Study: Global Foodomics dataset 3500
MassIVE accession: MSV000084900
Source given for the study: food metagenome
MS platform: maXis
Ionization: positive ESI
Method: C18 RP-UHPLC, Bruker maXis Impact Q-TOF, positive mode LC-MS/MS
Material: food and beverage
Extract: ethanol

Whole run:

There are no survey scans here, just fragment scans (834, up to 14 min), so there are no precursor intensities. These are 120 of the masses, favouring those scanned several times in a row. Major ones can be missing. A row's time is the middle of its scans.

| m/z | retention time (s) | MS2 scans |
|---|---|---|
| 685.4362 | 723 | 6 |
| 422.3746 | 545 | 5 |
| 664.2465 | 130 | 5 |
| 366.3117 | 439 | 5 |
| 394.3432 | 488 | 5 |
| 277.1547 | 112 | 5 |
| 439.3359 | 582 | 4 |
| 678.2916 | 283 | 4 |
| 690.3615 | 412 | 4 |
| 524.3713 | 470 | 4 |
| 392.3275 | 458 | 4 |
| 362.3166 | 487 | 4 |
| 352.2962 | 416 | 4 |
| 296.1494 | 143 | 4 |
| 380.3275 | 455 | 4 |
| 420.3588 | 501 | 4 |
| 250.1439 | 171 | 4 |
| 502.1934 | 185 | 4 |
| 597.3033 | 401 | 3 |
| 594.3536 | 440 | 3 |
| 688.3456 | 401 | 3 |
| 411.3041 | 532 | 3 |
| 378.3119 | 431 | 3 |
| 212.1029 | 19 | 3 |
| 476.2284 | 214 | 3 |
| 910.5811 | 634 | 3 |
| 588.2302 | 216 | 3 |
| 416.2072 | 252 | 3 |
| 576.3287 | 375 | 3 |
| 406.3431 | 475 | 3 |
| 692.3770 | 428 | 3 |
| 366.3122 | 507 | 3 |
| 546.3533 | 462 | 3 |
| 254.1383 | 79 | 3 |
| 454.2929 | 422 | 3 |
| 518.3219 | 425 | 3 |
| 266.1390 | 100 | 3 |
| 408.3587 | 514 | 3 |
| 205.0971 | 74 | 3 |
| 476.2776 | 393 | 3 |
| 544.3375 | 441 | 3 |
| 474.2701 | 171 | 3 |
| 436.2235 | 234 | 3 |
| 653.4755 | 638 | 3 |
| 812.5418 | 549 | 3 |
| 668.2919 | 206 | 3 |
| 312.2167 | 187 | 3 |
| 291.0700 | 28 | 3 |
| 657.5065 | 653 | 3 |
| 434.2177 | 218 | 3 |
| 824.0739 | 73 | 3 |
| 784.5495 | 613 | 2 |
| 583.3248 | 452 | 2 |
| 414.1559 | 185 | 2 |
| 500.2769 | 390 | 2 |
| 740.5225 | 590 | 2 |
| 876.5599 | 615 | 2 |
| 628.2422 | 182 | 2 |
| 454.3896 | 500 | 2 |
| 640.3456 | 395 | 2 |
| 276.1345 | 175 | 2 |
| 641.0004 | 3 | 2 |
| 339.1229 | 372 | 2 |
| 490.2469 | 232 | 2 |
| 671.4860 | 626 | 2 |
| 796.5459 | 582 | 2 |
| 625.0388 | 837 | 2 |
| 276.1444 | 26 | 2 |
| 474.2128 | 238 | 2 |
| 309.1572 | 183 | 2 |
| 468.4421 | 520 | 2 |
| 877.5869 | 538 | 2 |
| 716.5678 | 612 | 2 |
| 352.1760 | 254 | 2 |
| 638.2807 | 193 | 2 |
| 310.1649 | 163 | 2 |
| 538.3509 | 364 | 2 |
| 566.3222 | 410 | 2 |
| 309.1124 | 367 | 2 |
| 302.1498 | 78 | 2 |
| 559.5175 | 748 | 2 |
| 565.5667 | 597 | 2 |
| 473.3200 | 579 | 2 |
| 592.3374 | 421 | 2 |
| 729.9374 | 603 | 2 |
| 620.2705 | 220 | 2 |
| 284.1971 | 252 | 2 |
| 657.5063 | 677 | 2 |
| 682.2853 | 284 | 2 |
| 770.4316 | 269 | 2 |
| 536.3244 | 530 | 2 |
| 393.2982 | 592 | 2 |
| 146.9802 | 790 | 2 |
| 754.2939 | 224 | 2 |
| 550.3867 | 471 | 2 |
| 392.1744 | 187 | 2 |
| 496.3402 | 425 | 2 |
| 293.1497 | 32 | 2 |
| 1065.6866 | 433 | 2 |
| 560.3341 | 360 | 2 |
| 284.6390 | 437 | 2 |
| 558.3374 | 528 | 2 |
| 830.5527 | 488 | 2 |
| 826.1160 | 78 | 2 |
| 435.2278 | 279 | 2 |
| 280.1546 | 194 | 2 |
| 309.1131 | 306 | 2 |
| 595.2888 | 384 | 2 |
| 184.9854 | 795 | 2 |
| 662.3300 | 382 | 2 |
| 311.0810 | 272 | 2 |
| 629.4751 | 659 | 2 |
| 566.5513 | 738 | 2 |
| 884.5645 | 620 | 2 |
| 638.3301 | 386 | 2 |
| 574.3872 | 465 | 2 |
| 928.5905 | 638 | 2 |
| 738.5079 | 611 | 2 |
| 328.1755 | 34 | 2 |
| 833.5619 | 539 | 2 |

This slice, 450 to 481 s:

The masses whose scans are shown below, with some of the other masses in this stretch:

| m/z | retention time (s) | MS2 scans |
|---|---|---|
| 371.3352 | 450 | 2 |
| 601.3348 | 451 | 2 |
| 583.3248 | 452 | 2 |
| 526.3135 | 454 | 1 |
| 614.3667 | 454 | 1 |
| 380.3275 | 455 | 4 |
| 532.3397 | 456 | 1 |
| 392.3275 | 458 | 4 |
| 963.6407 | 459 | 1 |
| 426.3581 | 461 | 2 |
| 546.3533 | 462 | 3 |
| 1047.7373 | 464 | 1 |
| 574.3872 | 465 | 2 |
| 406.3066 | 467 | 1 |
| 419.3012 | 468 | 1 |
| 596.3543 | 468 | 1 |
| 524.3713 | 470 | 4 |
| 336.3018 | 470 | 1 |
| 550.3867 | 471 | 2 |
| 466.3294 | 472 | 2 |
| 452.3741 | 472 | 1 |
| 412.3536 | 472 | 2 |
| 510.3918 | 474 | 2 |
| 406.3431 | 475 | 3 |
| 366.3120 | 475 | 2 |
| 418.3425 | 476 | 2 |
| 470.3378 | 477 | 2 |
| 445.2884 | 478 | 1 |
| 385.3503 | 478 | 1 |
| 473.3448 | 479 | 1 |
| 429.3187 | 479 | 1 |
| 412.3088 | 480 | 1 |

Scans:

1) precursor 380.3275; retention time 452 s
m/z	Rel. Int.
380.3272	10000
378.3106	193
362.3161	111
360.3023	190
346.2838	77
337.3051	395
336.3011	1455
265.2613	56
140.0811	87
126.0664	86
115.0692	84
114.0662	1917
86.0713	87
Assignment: The ion is C22H42N3O2+. Confidence 0.98.
Peaks: 86.0713 C3H8N3+; 114.0662 C4H8N3O+; 126.0664 C5H8N3O+; 140.0811 C6H10N3O+; 336.3011 C20H38N3O+ (C2H4O lost); 362.3161 C22H40N3O+ (H2O lost); 380.3272 precursor

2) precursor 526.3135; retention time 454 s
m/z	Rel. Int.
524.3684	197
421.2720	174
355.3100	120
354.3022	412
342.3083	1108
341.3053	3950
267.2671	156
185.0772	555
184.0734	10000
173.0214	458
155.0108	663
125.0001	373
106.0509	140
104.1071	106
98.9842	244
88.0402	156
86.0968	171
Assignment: A weak lead: LPS 18:0, C24H48NO9P, [M+H]+. Confidence 0.57.
Peaks: 155.0108 C3H8O5P+; 173.0214 C3H10O6P+; 184.0734 C5H15NO4P+; 341.3053 C21H41O3+

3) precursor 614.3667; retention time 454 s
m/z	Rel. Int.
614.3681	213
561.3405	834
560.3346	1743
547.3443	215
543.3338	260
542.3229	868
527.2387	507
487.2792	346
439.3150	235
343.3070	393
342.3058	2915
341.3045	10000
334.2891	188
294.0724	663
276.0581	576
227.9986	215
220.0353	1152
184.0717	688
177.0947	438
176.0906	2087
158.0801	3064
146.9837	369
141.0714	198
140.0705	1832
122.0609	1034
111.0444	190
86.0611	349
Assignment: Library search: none. No confident formula. Neutral losses: 3 H2O to 560.3346. By mass alone: 140.0705 C7H10NO2+.

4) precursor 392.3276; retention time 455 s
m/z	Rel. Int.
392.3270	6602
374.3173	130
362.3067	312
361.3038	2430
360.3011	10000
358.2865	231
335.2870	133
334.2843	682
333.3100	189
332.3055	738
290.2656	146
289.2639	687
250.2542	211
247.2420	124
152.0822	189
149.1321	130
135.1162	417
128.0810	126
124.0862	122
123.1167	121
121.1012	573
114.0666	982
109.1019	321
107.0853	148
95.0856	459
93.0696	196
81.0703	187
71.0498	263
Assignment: Precursor ion composition C23H42N3O2+; no structure assigned.
Peaks: 95.0856 C7H11+; 114.0666 C4H8N3O+; 121.1012 C9H13+; 135.1162 C10H15+; 289.2639 C19H33N2+; 332.3055 C21H38N3+ (C2H4O2 lost); 334.2843 C20H36N3O+ (C3H6O lost); 360.3011 C22H38N3O+ (CH4O lost); 392.3270 precursor

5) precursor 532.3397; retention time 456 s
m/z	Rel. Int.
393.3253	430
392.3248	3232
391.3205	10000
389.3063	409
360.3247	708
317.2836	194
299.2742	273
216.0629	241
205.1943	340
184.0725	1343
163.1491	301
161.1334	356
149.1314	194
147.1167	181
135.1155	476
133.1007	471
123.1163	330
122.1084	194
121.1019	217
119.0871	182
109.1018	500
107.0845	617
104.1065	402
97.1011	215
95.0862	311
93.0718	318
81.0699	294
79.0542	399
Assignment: The ion is C27H51NO7P+. Confidence 0.99. Likely class: Glycerophospholipids.
Peaks: 104.1065 C5H14NO+; 109.1018 C8H13+; 133.1007 C10H13+; 184.0725 C5H15NO4P+; 360.3247 C24H42NO+; 389.3063 C25H41O3+; 391.3205 C25H43O3+

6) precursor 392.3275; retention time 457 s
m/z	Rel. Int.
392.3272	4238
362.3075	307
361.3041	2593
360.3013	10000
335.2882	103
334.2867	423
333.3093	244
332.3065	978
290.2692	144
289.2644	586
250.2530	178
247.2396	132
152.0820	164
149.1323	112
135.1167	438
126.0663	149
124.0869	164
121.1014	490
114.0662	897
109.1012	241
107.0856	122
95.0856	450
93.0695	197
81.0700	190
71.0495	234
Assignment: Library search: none. Ranked ion formulas (unconfirmed): C23H42N3O2+, score 0.34. Neutral losses: CH4O to 360.3013. By mass alone: 114.0662 C4H8N3O+.

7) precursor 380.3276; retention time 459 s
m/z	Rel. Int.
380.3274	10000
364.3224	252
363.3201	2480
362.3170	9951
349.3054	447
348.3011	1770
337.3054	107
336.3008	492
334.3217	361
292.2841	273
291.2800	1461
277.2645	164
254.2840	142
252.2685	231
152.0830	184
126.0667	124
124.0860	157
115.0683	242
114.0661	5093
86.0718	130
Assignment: Ion C22H42N3O2+, likely [M+H]+ of C22H41N3O2; structure open. Confidence 0.91.
Peaks: 114.0661 C4H8N3O+; 291.2800 C19H35N2+ (C3H7NO2 lost); 336.3008 C20H38N3O+ (C2H4O lost); 348.3011 C21H38N3O+ (CH4O lost); 362.3170 C22H40N3O+ (H2O lost); 380.3274 precursor

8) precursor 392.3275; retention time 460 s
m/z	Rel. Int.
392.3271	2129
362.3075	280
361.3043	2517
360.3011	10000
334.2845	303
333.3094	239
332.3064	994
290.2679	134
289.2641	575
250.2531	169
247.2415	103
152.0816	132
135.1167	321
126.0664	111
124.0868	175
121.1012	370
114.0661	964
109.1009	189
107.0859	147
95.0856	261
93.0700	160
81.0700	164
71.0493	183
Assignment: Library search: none. Ranked ion formulas (unconfirmed): C23H42N3O2+, score 0.33. Neutral losses: CH4O to 360.3011. By mass alone: 114.0661 C4H8N3O+.

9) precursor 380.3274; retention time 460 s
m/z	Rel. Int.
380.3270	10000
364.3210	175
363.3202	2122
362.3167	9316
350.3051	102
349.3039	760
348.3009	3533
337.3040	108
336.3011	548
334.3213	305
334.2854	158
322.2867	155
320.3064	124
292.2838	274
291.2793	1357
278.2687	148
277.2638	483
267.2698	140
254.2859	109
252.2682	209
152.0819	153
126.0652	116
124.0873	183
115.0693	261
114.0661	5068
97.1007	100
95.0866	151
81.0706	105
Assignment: Ion C22H42N3O2+, likely [M+H]+ of C22H41N3O2; structure open. Confidence 0.90.
Peaks: 114.0661 C4H8N3O+; 277.2638 C18H33N2+; 291.2793 C19H35N2+ (C3H7NO2 lost); 336.3011 C20H38N3O+ (C2H4O lost); 348.3009 C21H38N3O+ (CH4O lost); 362.3167 C22H40N3O+ (H2O lost); 380.3270 precursor

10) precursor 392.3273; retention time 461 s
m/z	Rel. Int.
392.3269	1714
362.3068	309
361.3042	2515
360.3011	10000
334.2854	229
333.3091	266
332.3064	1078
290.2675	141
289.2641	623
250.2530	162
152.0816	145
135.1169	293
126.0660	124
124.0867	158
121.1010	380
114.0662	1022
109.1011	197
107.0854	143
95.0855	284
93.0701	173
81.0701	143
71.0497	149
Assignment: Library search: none. Ranked ion formulas (unconfirmed): C23H42N3O2+, score 0.35. Neutral losses: CH4O to 360.3011, C2H4O2 to 332.3064. By mass alone: 114.0662 C4H8N3O+.

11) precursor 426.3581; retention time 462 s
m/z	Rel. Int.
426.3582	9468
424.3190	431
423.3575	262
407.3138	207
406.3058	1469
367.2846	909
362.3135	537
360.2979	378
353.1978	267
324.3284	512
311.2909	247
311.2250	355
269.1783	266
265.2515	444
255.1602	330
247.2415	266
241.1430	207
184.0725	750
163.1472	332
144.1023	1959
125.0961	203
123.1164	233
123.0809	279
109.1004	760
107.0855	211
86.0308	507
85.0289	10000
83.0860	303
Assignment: [M+H]+ of CAR 18:1, C25H47NO4 (rule-based lipid annotation). The chain is known only by its carbons and double bonds.
Peaks: 85.0289 C4H5O2+; 109.1004 C8H13+; 144.1023 C7H14NO2+; 367.2846 C22H39O4+ (C3H9N lost); 426.3582 precursor

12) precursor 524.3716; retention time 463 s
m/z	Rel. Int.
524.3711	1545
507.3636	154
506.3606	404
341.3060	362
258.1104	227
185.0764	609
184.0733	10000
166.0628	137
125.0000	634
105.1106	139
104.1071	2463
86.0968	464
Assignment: LPC 18:0, C26H54NO7P, [M+H]+; lysophosphatidylcholine by its class-specific fragments. The spectrum gives chain length, not branching or attachment site.
Peaks: 86.0968 C5H12N+; 104.1071 C5H14NO+; 125.0000 C2H6O4P+; 184.0733 C5H15NO4P+; 506.3606 C26H53NO6P+ (H2O lost); 524.3711 precursor

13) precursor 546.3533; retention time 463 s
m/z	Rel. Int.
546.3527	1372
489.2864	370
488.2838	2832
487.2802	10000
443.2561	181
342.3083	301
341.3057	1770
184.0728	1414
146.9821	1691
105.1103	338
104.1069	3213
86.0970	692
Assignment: LPC 18:0, C26H54NO7P, [M+Na]+ (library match). Belongs to lysophosphatidylcholine.
Peaks: 86.0970 C5H12N+; 104.1069 C5H14NO+; 146.9821 C2H5NaO4P+; 341.3057 C21H41O3+; 487.2802 C23H45NaO7P+ (C3H9N lost)

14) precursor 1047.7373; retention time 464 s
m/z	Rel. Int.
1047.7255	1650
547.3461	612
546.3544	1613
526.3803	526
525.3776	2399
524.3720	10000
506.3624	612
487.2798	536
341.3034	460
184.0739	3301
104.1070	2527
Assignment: Comes out with scan 13, and the two masses fit one molecule, C26H54NO7P, as [M+Na]+ there and [2M+H]+ here. So this ion is probably C52H109N2O14P2+.

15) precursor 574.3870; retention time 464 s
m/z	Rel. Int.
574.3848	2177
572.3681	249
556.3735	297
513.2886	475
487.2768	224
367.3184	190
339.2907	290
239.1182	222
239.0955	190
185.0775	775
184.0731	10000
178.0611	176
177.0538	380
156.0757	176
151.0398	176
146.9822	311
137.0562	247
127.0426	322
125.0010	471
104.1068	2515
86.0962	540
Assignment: Ion C30H57NO7P+, likely [M+H]+ of C30H56NO7P; structure open. Confidence 0.96. Likely class: Glycerophospholipids.
Peaks: 86.0962 C5H12N+; 104.1068 C5H14NO+; 184.0731 C5H15NO4P+; 574.3848 precursor

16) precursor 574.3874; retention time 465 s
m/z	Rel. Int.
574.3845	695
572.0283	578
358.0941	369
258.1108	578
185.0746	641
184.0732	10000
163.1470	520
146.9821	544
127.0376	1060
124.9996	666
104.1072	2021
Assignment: Ion C30H57NO7P+, likely [M+H]+ of C30H56NO7P; structure open. Confidence 0.95. Likely class: Glycerophospholipids.
Peaks: 104.1072 C5H14NO+; 124.9996 C2H6O4P+; 184.0732 C5H15NO4P+; 258.1108 C8H21NO6P+; 574.3845 precursor

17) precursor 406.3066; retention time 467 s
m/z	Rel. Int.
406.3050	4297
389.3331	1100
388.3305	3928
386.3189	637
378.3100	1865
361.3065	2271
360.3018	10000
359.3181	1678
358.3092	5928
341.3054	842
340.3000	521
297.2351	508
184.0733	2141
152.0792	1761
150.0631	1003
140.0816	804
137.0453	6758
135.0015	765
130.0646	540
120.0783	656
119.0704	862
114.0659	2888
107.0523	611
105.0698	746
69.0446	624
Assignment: Best ion formula, uncertain: C23H40N3O3+.

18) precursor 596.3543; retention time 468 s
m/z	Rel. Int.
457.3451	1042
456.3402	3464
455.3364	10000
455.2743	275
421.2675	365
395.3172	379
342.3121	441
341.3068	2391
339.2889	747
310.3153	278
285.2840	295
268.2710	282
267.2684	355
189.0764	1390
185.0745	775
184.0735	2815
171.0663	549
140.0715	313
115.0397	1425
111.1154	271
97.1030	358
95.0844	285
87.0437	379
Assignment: The ion is C28H55NO10P+. Confidence 0.98. Likely class: Glycerophospholipids.
Peaks: 115.0397 C5H7O3+; 184.0735 C5H15NO4P+; 189.0764 C8H13O5+; 339.2889 C21H39O3+; 455.3364 C26H47O6+

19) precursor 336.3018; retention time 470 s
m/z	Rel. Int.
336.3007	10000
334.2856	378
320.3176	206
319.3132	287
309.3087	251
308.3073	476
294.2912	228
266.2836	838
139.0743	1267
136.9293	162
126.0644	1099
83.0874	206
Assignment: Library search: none. No confident formula. Neutral losses: CO to 308.3073, C2H2O to 294.2912.

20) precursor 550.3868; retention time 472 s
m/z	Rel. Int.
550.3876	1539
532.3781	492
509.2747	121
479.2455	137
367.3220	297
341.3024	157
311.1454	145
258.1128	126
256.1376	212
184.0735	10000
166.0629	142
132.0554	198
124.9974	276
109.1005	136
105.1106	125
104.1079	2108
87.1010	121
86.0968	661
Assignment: Level 3: LPC 20:1 | C28H56NO7P | [M+H]+.
Peaks: 86.0968 C5H12N+; 104.1079 C5H14NO+; 184.0735 C5H15NO4P+; 532.3781 C28H55NO6P+ (H2O lost); 550.3876 precursor

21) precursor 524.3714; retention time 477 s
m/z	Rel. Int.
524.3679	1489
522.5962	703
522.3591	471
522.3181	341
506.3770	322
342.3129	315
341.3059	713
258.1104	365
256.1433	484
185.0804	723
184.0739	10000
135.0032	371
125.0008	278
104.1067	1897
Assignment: LPC 18:0, C26H54NO7P, [M+H]+; lysophosphatidylcholine by its class-specific fragments. The spectrum gives chain length, not branching or attachment site.
Peaks: 104.1067 C5H14NO+; 184.0739 C5H15NO4P+; 185.0804 C9H13O4+; 341.3059 C21H41O3+; 524.3679 precursor

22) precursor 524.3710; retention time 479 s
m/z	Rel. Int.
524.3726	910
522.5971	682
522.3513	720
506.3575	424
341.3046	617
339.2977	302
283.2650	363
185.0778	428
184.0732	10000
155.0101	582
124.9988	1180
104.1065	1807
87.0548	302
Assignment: Level 3: LPC 18:0 | C26H54NO7P | [M+H]+.
Peaks: 104.1065 C5H14NO+; 155.0101 C3H8O5P+; 184.0732 C5H15NO4P+; 341.3046 C21H41O3+; 524.3726 precursor

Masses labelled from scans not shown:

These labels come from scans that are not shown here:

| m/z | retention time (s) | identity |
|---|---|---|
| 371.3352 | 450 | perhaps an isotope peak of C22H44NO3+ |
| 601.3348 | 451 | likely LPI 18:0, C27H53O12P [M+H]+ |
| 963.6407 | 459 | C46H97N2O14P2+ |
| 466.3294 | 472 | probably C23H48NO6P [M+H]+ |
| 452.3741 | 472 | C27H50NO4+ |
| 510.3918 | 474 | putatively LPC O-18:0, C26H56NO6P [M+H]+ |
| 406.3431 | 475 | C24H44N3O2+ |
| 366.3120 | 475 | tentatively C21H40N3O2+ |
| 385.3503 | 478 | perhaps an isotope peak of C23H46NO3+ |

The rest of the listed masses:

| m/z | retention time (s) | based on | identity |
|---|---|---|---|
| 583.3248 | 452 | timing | probably [M+H-H2O]+ of the molecule that gives 601.3348 (likely LPI 18:0) |
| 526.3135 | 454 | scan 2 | tentatively LPS 18:0, C24H48NO9P [M+H]+ |
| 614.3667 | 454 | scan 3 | unlabelled |
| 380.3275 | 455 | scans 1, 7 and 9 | probably C22H41N3O2 [M+H]+ |
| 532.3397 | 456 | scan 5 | C27H51NO7P+ |
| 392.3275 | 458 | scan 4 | C23H42N3O2+ |
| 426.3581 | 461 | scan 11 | CAR 18:1, C25H47NO4 [M+H]+ |
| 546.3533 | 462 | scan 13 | putatively LPC 18:0, C26H54NO7P [M+Na]+ |
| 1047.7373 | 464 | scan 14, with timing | probably [2M+H]+ of the molecule that gives 546.3533 (putatively LPC 18:0) |
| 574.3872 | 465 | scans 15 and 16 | probably C30H56NO7P [M+H]+ |
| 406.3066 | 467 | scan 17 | tentatively C23H40N3O3+ |
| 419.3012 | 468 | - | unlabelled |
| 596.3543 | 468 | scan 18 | C28H55NO10P+ |
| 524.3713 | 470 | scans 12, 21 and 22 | LPC 18:0, C26H54NO7P [M+H]+ |
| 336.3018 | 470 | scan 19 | unlabelled |
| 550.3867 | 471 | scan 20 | LPC 20:1, C28H56NO7P [M+H]+ |
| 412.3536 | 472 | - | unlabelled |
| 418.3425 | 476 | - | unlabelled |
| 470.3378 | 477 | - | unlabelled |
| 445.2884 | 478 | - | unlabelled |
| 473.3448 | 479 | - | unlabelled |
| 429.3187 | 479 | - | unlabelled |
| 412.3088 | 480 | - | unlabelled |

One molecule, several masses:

- At 451 s, 2 masses probably come from one molecule, likely LPI 18:0 (C27H53O12P): 601.3348 [M+H]+ and 583.3248 [M+H-H2O]+.
- At 462 s, 2 masses probably come from one molecule, putatively LPC 18:0 (C26H54NO7P): 546.3533 [M+Na]+ and 1047.7373 [2M+H]+.